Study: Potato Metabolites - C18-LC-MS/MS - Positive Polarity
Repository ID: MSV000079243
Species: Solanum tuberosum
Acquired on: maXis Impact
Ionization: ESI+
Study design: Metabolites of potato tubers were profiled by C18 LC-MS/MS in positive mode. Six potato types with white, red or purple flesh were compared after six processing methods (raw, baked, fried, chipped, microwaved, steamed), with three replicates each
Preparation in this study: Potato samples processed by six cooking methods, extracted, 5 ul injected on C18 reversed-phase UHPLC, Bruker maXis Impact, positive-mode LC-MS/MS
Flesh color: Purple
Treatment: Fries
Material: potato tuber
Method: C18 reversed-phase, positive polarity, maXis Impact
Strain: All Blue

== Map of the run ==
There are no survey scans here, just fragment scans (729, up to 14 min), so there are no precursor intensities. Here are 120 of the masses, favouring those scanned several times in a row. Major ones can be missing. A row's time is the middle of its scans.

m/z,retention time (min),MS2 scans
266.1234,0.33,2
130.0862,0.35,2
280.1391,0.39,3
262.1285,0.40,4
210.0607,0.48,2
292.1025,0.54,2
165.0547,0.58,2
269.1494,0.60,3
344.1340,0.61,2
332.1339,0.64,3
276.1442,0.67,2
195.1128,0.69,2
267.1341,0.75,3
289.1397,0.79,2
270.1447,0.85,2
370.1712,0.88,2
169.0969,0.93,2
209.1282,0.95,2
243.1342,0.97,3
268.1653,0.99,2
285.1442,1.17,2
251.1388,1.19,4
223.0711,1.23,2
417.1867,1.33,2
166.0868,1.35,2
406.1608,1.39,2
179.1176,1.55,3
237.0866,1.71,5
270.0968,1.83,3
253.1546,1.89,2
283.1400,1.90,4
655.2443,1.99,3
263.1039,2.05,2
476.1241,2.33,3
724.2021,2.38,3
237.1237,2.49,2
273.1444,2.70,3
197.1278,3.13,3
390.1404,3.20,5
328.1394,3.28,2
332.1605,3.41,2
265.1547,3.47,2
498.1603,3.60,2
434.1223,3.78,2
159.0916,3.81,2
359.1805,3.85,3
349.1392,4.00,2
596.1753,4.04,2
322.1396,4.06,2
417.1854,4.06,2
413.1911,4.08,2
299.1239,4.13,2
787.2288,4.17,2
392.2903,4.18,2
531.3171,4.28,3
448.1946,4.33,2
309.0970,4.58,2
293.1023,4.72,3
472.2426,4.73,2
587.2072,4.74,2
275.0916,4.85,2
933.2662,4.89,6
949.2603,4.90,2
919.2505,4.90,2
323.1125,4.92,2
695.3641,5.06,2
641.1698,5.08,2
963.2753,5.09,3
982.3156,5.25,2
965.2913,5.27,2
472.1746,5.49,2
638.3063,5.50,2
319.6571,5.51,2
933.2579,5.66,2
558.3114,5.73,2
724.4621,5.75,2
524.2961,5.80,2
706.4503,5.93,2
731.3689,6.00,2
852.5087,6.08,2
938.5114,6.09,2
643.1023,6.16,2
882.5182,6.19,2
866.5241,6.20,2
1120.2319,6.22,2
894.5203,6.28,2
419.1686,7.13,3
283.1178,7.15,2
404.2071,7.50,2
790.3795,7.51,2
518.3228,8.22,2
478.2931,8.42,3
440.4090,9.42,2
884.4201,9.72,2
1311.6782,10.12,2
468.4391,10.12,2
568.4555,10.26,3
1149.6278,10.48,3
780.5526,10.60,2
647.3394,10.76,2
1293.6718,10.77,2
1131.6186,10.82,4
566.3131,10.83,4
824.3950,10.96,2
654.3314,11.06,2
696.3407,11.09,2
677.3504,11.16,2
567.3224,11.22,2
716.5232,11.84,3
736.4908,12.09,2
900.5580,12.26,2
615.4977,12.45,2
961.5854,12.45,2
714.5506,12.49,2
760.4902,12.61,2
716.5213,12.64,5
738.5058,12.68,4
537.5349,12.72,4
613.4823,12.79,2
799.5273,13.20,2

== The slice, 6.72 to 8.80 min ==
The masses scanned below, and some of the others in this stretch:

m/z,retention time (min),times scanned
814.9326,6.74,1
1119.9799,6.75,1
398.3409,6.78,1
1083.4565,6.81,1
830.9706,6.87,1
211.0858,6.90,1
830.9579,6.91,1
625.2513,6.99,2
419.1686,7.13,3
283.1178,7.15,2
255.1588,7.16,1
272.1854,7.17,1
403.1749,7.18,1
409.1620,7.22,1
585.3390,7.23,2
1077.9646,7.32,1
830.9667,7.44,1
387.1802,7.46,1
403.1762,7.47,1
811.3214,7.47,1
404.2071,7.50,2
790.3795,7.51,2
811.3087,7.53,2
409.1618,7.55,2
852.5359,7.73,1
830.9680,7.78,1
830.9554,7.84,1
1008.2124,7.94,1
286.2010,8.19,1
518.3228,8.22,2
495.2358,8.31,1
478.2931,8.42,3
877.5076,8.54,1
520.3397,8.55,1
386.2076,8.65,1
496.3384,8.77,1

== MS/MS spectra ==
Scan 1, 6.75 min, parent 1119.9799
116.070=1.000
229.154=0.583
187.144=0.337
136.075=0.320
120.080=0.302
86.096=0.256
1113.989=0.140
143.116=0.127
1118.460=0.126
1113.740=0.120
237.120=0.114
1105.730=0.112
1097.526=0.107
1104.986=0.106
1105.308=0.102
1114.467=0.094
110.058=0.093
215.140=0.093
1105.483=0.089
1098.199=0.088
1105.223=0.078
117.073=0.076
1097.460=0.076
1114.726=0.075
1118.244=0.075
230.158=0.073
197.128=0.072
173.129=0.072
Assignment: Small ions: 120.080 C8H10N+, 116.070 C5H10NO2+, 86.096 C5H12N+. Often a marker: 120.080 (phenylalanine immonium), 86.096 (leucine or isoleucine immonium); isomers are possible.

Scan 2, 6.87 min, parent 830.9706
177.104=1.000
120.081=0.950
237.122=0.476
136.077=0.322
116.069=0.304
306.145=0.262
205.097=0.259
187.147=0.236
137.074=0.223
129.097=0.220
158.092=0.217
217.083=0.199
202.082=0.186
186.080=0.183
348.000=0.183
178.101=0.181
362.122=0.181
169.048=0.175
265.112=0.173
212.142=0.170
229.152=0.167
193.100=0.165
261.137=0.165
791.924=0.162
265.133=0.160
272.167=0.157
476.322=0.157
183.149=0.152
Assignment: Small ions: 136.077 C8H10NO+, 120.081 C8H10N+, 116.069 C5H10NO2+. Often a marker: 136.077 (tyrosine immonium), 120.081 (phenylalanine immonium); isomers are possible.

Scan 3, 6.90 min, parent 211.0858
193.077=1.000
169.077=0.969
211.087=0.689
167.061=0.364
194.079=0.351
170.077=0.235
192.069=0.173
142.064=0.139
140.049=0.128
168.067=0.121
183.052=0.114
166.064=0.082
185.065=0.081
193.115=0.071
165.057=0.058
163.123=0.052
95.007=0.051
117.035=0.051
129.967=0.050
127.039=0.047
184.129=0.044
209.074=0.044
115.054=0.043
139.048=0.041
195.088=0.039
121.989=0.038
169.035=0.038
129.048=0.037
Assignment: Best structure, with high confidence: 1-acetyl beta carboline, CC(=O)c1nccc2c1[nH]c1ccccc12 (C13H10N2O, [M+H]+). (p = 0.90).
Fragment ions: 115.054 C9H7+; 140.049 C10H6N+; 166.064 C12H8N+; 167.061 C11H7N2+; 169.077 C11H9N2+; 192.069 C13H8N2+•; 193.077 C13H9N2+; 211.087 C13H11N2O+ precursor
Structure candidates for C13H10N2O [M+H]+, most likely first: 1-acetyl beta carboline, CC(=O)c1nccc2c1[nH]c1ccccc12 0.90; not listed 0.10

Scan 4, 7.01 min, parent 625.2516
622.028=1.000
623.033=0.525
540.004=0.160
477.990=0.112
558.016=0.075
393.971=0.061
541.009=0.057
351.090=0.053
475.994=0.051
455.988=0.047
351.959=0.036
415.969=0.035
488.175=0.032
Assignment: Best ion formula, uncertain: C36H37N2O8+. Much of the strong signal is not assigned to this ion.

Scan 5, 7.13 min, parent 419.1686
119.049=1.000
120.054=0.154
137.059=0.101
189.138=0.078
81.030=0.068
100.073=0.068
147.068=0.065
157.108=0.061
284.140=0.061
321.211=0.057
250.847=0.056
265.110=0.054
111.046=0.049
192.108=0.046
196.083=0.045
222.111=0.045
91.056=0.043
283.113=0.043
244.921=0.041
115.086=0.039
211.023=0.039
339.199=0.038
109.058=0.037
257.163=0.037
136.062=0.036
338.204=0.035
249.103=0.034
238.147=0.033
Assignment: Best ion formula, uncertain: C22H27O8+. This scan alone may not settle the call. (p = 0.80).
Fragment ions: 119.049 C8H7O+; 137.059 C8H9O2+; 283.113 C21H15O+

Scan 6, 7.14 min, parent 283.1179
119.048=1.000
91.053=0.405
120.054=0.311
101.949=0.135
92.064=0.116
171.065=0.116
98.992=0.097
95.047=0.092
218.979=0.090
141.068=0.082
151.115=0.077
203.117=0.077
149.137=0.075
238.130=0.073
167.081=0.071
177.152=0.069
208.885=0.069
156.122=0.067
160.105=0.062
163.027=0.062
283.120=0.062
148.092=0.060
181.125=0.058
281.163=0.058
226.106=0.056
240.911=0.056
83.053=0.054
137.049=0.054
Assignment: Ion C14H19O6+, likely [M+H]+ of C14H18O6; structure open. This scan alone may not settle the call. (p = 0.76).
Fragment ions: 91.053 C7H7+; 119.048 C8H7O+; 171.065 C8H11O4+; 283.120 C14H19O6+ precursor

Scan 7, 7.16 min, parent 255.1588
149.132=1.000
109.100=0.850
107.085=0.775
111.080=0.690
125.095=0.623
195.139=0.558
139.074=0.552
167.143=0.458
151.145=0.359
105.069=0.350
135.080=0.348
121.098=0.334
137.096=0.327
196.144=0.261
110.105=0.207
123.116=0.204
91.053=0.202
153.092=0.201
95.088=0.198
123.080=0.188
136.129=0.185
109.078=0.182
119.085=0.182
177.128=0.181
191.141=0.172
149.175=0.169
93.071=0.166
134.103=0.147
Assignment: Ion formula C14H23O4+; adduct and structure open. (p = 1.00).
Fragment ions: 91.053 C7H7+; 93.071 C7H9+; 105.069 C8H9+; 107.085 C8H11+; 109.100 C8H13+; 111.080 C7H11O+; 119.085 C9H11+; 123.080 C8H11O+; 123.116 C9H15+; 125.095 C8H13O+; 135.080 C9H11O+; 137.096 C9H13O+; 149.132 C11H17+; 153.092 C9H13O2+; 167.143 C11H19O+; 177.128 C12H17O+; 195.139 C12H19O2+

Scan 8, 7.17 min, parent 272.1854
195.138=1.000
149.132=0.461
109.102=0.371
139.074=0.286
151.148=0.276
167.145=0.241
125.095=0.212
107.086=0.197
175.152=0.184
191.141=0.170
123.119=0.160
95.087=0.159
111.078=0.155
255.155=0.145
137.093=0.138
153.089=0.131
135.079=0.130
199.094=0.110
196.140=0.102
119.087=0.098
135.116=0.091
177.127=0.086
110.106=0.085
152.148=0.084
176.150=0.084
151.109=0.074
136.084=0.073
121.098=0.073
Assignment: Ion C14H26NO4+, likely [M+NH4]+ of C14H22O4; structure open. (p = 0.95).
Fragment ions: 107.086 C8H11+; 109.102 C8H13+; 125.095 C8H13O+; 135.116 C10H15+; 139.074 C8H11O2+; 149.132 C11H17+; 151.148 C11H19+; 177.127 C12H17O+; 191.141 C13H19O+; 195.138 C12H19O2+

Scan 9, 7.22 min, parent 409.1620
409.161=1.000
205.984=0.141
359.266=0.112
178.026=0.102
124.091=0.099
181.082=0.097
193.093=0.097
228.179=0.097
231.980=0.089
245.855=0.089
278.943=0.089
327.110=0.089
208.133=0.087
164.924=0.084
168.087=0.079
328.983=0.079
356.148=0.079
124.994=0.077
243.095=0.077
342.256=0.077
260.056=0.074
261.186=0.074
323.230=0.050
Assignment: Ion formula C22H26NaO6+; adduct and structure open. This ion alone may not settle the call.

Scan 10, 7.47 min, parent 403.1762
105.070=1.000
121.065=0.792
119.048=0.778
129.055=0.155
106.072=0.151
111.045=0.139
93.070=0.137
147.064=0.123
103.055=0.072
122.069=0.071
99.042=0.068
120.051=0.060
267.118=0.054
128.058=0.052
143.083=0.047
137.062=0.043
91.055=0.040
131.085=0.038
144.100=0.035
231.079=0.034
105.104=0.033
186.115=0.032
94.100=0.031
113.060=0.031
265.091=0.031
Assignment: Ion C22H27O7+, likely [M+H]+ of C22H26O7; structure open. (p = 0.77).
Fragment ions: 91.055 C7H7+; 93.070 C7H9+; 103.055 C8H7+; 105.070 C8H9+; 111.045 C6H7O2+; 119.048 C8H7O+; 121.065 C8H9O+; 129.055 C6H9O3+; 267.118 C21H15+
Structure candidates for C22H26O7 [M+H]+, most likely first: Cc1ccc(C2OC3COC(c4ccc(CO)cc4)OC3C(C(O)CO)O2)cc1 (in silico) 0.15; not listed 0.85

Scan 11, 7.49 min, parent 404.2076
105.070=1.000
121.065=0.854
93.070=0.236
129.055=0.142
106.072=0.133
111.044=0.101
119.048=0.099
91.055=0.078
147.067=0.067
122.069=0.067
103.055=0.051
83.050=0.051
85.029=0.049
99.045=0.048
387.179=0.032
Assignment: Ion C22H30NO6+, likely [M+NH4]+ of C22H26O6; structure open. (p = 0.93).
Fragment ions: 83.050 C5H7O+; 85.029 C4H5O2+; 91.055 C7H7+; 93.070 C7H9+; 99.045 C5H7O2+; 103.055 C8H7+; 105.070 C8H9+; 111.044 C6H7O2+; 119.048 C8H7O+; 121.065 C8H9O+; 129.055 C6H9O3+
Structure candidates for C22H26O6 [M+NH4]+, most likely first: Cc1ccc(C2OC3COC(c4ccc(C)cc4)OC3C(C(O)CO)O2)cc1 0.47; Cc1ccc(C2OCC(C(O)C(O)C3COC(c4ccc(C)cc4)O3)O2)cc1 0.09; Cc1ccccc1C1OC2COC(c3ccccc3C)OC2C(C(O)CO)O1 0.04; Cc1ccc(C2OCC(C3OC(c4ccc(C)cc4)OC3C(O)CO)O2)cc1 0.03; not listed 0.37

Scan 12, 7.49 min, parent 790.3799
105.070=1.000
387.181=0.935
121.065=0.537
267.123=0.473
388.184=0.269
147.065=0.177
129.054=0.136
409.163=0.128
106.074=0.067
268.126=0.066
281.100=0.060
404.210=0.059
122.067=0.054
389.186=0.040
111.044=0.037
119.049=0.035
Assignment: Elutes with scan 11, and together they fit one molecule, C22H26O6, as [M+NH4]+ there and [2M+NH4]+ here. That would make the ion C44H56NO12+.
Fragment ions: 105.070 C8H9+; 121.065 C8H9O+; 129.054 C6H9O3+; 147.065 C6H11O4+; 267.123 C14H19O5+; 281.100 C14H17O6+; 387.181 C22H27O6+; 404.210 C15H34NO11+; 409.163 C24H25O6+

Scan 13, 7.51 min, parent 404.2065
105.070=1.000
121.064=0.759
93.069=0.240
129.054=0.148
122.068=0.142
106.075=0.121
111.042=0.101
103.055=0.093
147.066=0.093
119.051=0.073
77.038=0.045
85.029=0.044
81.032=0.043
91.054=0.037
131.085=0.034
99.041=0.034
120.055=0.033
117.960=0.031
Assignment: Ion C22H30NO6+, likely [M+NH4]+ of C22H26O6; structure open. (p = 0.93).
Fragment ions: 77.038 C6H5+; 85.029 C4H5O2+; 93.069 C7H9+; 105.070 C8H9+; 121.064 C8H9O+; 129.054 C6H9O3+; 147.066 C6H11O4+
Structure candidates for C22H26O6 [M+NH4]+, most likely first: Cc1ccc(C2OC3COC(c4ccc(C)cc4)OC3C(C(O)CO)O2)cc1 0.47; Cc1ccc(C2OCC(C(O)C(O)C3COC(c4ccc(C)cc4)O3)O2)cc1 0.09; Cc1ccccc1C1OC2COC(c3ccccc3C)OC2C(C(O)CO)O1 0.04; Cc1ccc(C2OCC(C3OC(c4ccc(C)cc4)OC3C(O)CO)O2)cc1 0.03; not listed 0.37

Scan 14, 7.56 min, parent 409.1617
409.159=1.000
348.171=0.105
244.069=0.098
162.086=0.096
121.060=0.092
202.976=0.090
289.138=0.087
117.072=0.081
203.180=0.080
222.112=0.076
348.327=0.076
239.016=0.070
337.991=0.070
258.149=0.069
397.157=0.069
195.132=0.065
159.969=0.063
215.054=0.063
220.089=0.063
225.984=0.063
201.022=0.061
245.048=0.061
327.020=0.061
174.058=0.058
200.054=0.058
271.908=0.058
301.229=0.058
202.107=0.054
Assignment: Elutes with scan 11, and the two masses fit one molecule, C22H26O6, as [M+NH4]+ there and [M+Na]+ here. That would make the ion C22H26NaO6+.

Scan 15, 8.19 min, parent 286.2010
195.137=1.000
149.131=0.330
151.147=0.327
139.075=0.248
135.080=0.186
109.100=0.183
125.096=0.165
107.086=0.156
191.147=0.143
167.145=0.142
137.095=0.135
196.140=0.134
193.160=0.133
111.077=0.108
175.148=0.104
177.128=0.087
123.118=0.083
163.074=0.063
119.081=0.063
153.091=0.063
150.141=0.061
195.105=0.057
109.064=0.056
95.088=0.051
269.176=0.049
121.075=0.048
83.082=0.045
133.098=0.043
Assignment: Ion C15H28NO4+, likely [M+NH4]+ of C15H24O4; structure open. (p = 0.96).
Fragment ions: 107.086 C8H11+; 109.064 C7H9O+; 109.100 C8H13+; 125.096 C8H13O+; 135.080 C9H11O+; 137.095 C9H13O+; 139.075 C8H11O2+; 149.131 C11H17+; 151.147 C11H19+; 153.091 C9H13O2+; 175.148 C13H19+; 177.128 C12H17O+; 195.137 C12H19O2+; 269.176 C15H25O4+

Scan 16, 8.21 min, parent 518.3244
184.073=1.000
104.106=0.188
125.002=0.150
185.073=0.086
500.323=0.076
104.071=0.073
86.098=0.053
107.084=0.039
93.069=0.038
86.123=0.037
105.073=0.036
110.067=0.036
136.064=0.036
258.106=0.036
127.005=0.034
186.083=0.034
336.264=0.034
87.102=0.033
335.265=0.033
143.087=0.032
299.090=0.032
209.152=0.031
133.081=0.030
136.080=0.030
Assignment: lysophosphatidylcholine; LPC 18:3; C26H48NO7P; [M+H]+.
Fragment ions: 104.071 C4H10NO2+; 104.106 C5H14NO+; 184.073 C5H15NO4P+

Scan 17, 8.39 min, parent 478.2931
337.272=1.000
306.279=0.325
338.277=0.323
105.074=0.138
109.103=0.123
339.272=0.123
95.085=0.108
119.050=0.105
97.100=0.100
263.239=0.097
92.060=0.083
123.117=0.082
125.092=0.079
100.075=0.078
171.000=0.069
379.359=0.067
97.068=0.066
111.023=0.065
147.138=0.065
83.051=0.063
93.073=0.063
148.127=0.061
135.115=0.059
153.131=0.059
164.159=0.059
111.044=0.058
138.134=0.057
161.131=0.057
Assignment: Level 3: LPE 18:2 | C23H44NO7P | [M+H]+.
Fragment ions: 95.085 C7H11+; 97.100 C7H13+; 100.075 C5H10NO+; 111.044 C6H7O2+; 123.117 C9H15+; 147.138 C8H19O2+; 306.279 C20H36NO+; 337.272 C21H37O3+

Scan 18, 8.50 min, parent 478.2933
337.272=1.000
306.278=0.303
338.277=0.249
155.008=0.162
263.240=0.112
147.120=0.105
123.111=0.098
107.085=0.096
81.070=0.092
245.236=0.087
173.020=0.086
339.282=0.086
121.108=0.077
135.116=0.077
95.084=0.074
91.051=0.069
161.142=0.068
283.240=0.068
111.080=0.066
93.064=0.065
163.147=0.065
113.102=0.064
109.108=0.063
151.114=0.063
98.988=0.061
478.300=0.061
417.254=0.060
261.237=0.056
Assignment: [M+H]+ of LPE 18:2, C23H44NO7P (rule-based lipid annotation).
Fragment ions: 81.070 C6H9+; 95.084 C7H11+; 107.085 C8H11+; 111.080 C7H11O+; 135.116 C10H15+; 163.147 C12H19+; 173.020 C3H10O6P+; 283.240 C21H31+; 306.278 C20H36NO+; 337.272 C21H37O3+

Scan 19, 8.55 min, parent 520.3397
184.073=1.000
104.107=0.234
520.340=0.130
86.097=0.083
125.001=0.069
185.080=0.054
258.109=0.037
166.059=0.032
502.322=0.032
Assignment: [M+H]+ of LPC 18:2, C26H50NO7P (rule-based lipid annotation).
Fragment ions: 86.097 C5H12N+; 104.107 C5H14NO+; 125.001 C2H6O4P+; 184.073 C5H15NO4P+; 185.080 C9H13O4+; 520.340 C26H51NO7P+ precursor

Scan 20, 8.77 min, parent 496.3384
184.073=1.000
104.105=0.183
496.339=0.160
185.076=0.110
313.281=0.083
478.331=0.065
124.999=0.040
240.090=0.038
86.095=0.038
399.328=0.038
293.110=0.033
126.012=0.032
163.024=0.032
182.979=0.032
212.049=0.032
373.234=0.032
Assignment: C24H51NO7P, [M]+: LPC 16:0 or an isomer (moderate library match).
Fragment ions: 86.095 C5H12N+; 124.999 C2H6O4P+; 184.073 C5H15NO4P+; 478.331 C24H49NO6P+; 496.339 C24H51NO7P+ precursor

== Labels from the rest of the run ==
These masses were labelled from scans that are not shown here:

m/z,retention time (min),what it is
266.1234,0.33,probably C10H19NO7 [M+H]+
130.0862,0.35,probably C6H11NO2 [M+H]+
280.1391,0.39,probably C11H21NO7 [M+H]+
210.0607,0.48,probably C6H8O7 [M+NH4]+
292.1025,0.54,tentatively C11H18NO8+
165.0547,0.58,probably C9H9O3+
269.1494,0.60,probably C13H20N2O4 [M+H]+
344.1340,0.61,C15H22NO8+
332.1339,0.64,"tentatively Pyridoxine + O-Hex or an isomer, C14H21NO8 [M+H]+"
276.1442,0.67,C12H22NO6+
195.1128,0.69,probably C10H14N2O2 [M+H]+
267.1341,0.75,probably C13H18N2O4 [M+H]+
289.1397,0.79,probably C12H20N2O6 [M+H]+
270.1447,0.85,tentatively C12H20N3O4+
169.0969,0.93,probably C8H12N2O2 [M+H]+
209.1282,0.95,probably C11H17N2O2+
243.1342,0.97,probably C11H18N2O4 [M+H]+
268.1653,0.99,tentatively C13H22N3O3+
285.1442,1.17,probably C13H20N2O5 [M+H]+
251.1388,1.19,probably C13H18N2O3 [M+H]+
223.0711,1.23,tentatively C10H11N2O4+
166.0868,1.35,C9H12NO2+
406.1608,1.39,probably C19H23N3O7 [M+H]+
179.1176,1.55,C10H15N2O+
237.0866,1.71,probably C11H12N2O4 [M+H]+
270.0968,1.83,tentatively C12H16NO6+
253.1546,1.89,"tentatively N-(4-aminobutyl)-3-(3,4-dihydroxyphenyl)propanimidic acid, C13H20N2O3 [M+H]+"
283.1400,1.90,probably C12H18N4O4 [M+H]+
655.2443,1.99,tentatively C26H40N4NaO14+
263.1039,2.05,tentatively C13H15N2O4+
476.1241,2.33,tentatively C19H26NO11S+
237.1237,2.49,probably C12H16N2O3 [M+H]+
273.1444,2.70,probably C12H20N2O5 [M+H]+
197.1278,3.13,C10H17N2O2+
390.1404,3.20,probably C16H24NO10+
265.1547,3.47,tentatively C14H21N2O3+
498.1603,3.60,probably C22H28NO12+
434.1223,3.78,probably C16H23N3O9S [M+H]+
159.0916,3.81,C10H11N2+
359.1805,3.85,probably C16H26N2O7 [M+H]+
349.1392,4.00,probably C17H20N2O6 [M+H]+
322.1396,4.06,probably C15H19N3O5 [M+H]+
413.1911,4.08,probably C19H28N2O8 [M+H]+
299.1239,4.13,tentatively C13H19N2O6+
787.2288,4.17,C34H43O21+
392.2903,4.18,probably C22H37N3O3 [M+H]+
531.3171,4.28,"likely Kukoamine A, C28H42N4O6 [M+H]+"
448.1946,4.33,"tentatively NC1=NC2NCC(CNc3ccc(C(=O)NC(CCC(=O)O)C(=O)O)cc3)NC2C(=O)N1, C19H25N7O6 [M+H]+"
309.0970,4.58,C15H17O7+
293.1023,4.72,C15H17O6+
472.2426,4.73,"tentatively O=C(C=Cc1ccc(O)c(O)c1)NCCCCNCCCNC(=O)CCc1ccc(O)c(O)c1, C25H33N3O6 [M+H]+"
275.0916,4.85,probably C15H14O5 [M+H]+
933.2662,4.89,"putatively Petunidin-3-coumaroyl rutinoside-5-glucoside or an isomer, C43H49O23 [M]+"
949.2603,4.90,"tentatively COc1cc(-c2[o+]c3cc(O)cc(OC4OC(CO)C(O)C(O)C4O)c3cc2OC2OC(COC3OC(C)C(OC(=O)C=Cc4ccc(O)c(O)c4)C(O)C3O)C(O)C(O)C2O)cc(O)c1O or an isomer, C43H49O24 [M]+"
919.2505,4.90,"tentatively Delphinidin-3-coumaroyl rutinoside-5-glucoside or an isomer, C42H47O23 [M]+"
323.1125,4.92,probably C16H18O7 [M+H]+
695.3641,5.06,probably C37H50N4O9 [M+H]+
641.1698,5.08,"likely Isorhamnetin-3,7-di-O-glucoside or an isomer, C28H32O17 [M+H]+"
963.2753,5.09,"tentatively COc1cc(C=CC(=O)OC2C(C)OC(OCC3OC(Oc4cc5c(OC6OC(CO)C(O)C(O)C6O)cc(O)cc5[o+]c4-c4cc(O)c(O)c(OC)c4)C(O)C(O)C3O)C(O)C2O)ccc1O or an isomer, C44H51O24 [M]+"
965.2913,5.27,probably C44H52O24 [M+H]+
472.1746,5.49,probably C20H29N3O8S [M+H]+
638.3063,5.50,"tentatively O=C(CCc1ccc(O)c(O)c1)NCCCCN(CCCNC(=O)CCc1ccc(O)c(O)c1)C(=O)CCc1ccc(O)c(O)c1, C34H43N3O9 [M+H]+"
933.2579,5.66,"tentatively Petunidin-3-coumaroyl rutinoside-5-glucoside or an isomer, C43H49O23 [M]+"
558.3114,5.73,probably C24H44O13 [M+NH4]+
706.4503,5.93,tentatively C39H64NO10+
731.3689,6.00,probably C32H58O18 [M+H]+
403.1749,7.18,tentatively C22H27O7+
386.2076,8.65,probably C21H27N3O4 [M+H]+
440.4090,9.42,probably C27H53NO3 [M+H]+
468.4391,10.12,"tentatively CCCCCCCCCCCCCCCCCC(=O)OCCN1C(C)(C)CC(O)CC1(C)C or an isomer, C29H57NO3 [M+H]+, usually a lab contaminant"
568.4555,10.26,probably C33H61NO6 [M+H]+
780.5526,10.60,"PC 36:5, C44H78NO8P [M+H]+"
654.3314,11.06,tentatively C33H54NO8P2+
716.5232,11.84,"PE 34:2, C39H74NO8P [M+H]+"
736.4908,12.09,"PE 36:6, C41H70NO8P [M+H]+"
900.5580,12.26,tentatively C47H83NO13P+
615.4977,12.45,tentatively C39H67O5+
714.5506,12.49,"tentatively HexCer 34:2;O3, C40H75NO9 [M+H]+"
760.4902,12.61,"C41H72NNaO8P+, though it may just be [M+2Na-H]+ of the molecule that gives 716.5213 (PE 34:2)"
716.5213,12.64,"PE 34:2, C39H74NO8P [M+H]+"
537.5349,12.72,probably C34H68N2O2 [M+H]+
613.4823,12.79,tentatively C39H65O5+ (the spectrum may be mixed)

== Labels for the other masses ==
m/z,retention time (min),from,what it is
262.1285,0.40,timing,probably [M+H-H2O]+ of the molecule that gives 280.1391 (C11H21NO7)
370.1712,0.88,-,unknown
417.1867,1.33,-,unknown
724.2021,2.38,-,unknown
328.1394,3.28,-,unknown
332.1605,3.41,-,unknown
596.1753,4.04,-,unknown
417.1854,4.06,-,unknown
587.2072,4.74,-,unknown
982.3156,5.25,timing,probably [M+NH4]+ of the molecule that gives 965.2913 (C44H52O24)
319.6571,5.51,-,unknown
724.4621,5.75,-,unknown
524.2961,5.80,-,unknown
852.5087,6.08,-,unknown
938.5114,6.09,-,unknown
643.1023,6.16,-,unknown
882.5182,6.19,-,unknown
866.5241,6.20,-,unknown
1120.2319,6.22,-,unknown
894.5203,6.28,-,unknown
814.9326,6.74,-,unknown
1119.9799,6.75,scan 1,unknown
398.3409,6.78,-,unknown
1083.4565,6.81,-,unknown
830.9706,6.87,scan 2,unknown
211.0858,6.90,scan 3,"1-acetyl beta carboline, C13H10N2O [M+H]+"
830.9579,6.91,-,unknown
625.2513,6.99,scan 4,tentatively C36H37N2O8+ (the spectrum may be mixed)
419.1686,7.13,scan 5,tentatively C22H27O8+
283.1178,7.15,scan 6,probably C14H18O6 [M+H]+
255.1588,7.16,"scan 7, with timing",probably [M+H]+ of the molecule that gives 272.1854 (C14H22O4)
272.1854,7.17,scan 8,probably C14H22O4 [M+NH4]+
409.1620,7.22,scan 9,probably C22H26NaO6+
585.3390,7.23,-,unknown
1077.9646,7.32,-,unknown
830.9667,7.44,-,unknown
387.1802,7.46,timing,probably [M+H]+ of the molecule that gives 404.2071 (C22H26O6)
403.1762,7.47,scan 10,probably C22H26O7 [M+H]+
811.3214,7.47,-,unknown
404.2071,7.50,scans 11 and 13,probably C22H26O6 [M+NH4]+
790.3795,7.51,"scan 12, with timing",probably [2M+NH4]+ of the molecule that gives 404.2071 (C22H26O6)
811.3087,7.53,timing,probably [2M+K]+ of the molecule that gives 404.2071 (C22H26O6)
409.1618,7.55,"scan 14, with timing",probably [M+Na]+ of the molecule that gives 404.2071 (C22H26O6)
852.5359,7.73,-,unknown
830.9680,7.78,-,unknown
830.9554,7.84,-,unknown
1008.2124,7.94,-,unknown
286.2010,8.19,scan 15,probably C15H24O4 [M+NH4]+
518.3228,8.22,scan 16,"LPC 18:3, C26H48NO7P [M+H]+"
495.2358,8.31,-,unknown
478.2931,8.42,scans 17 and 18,"LPE 18:2, C23H44NO7P [M+H]+"
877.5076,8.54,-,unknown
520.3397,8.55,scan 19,"LPC 18:2, C26H50NO7P [M+H]+"
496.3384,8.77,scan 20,"tentatively LPC 16:0 or an isomer, C24H51NO7P [M]+"
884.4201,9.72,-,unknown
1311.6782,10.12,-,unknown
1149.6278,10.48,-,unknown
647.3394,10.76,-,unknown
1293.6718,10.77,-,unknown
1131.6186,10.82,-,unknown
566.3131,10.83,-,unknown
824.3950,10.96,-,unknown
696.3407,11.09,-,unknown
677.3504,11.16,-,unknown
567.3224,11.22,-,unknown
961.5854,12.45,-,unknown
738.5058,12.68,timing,probably [M+Na]+ of the molecule that gives 716.5213 (PE 34:2)
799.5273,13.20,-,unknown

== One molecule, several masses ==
- At 0.39 min, 2 masses probably come from one molecule, C11H21NO7: 280.1391 [M+H]+ and 262.1285 [M+H-H2O]+.
- At 5.27 min, 2 masses probably come from one molecule, C44H52O24: 965.2913 [M+H]+ and 982.3156 [M+NH4]+.
- At 7.17 min, 2 masses probably come from one molecule, C14H22O4: 272.1854 [M+NH4]+ and 255.1588 [M+H]+.
- At 7.50 min, 5 masses probably come from one molecule, C22H26O6: 404.2071 [M+NH4]+, 387.1802 [M+H]+, 409.1618 [M+Na]+, 790.3795 [2M+NH4]+ and 811.3087 [2M+K]+.
- At 12.64 min, 2 masses probably come from one molecule, PE 34:2 (C39H74NO8P): 716.5213 [M+H]+ and 738.5058 [M+Na]+.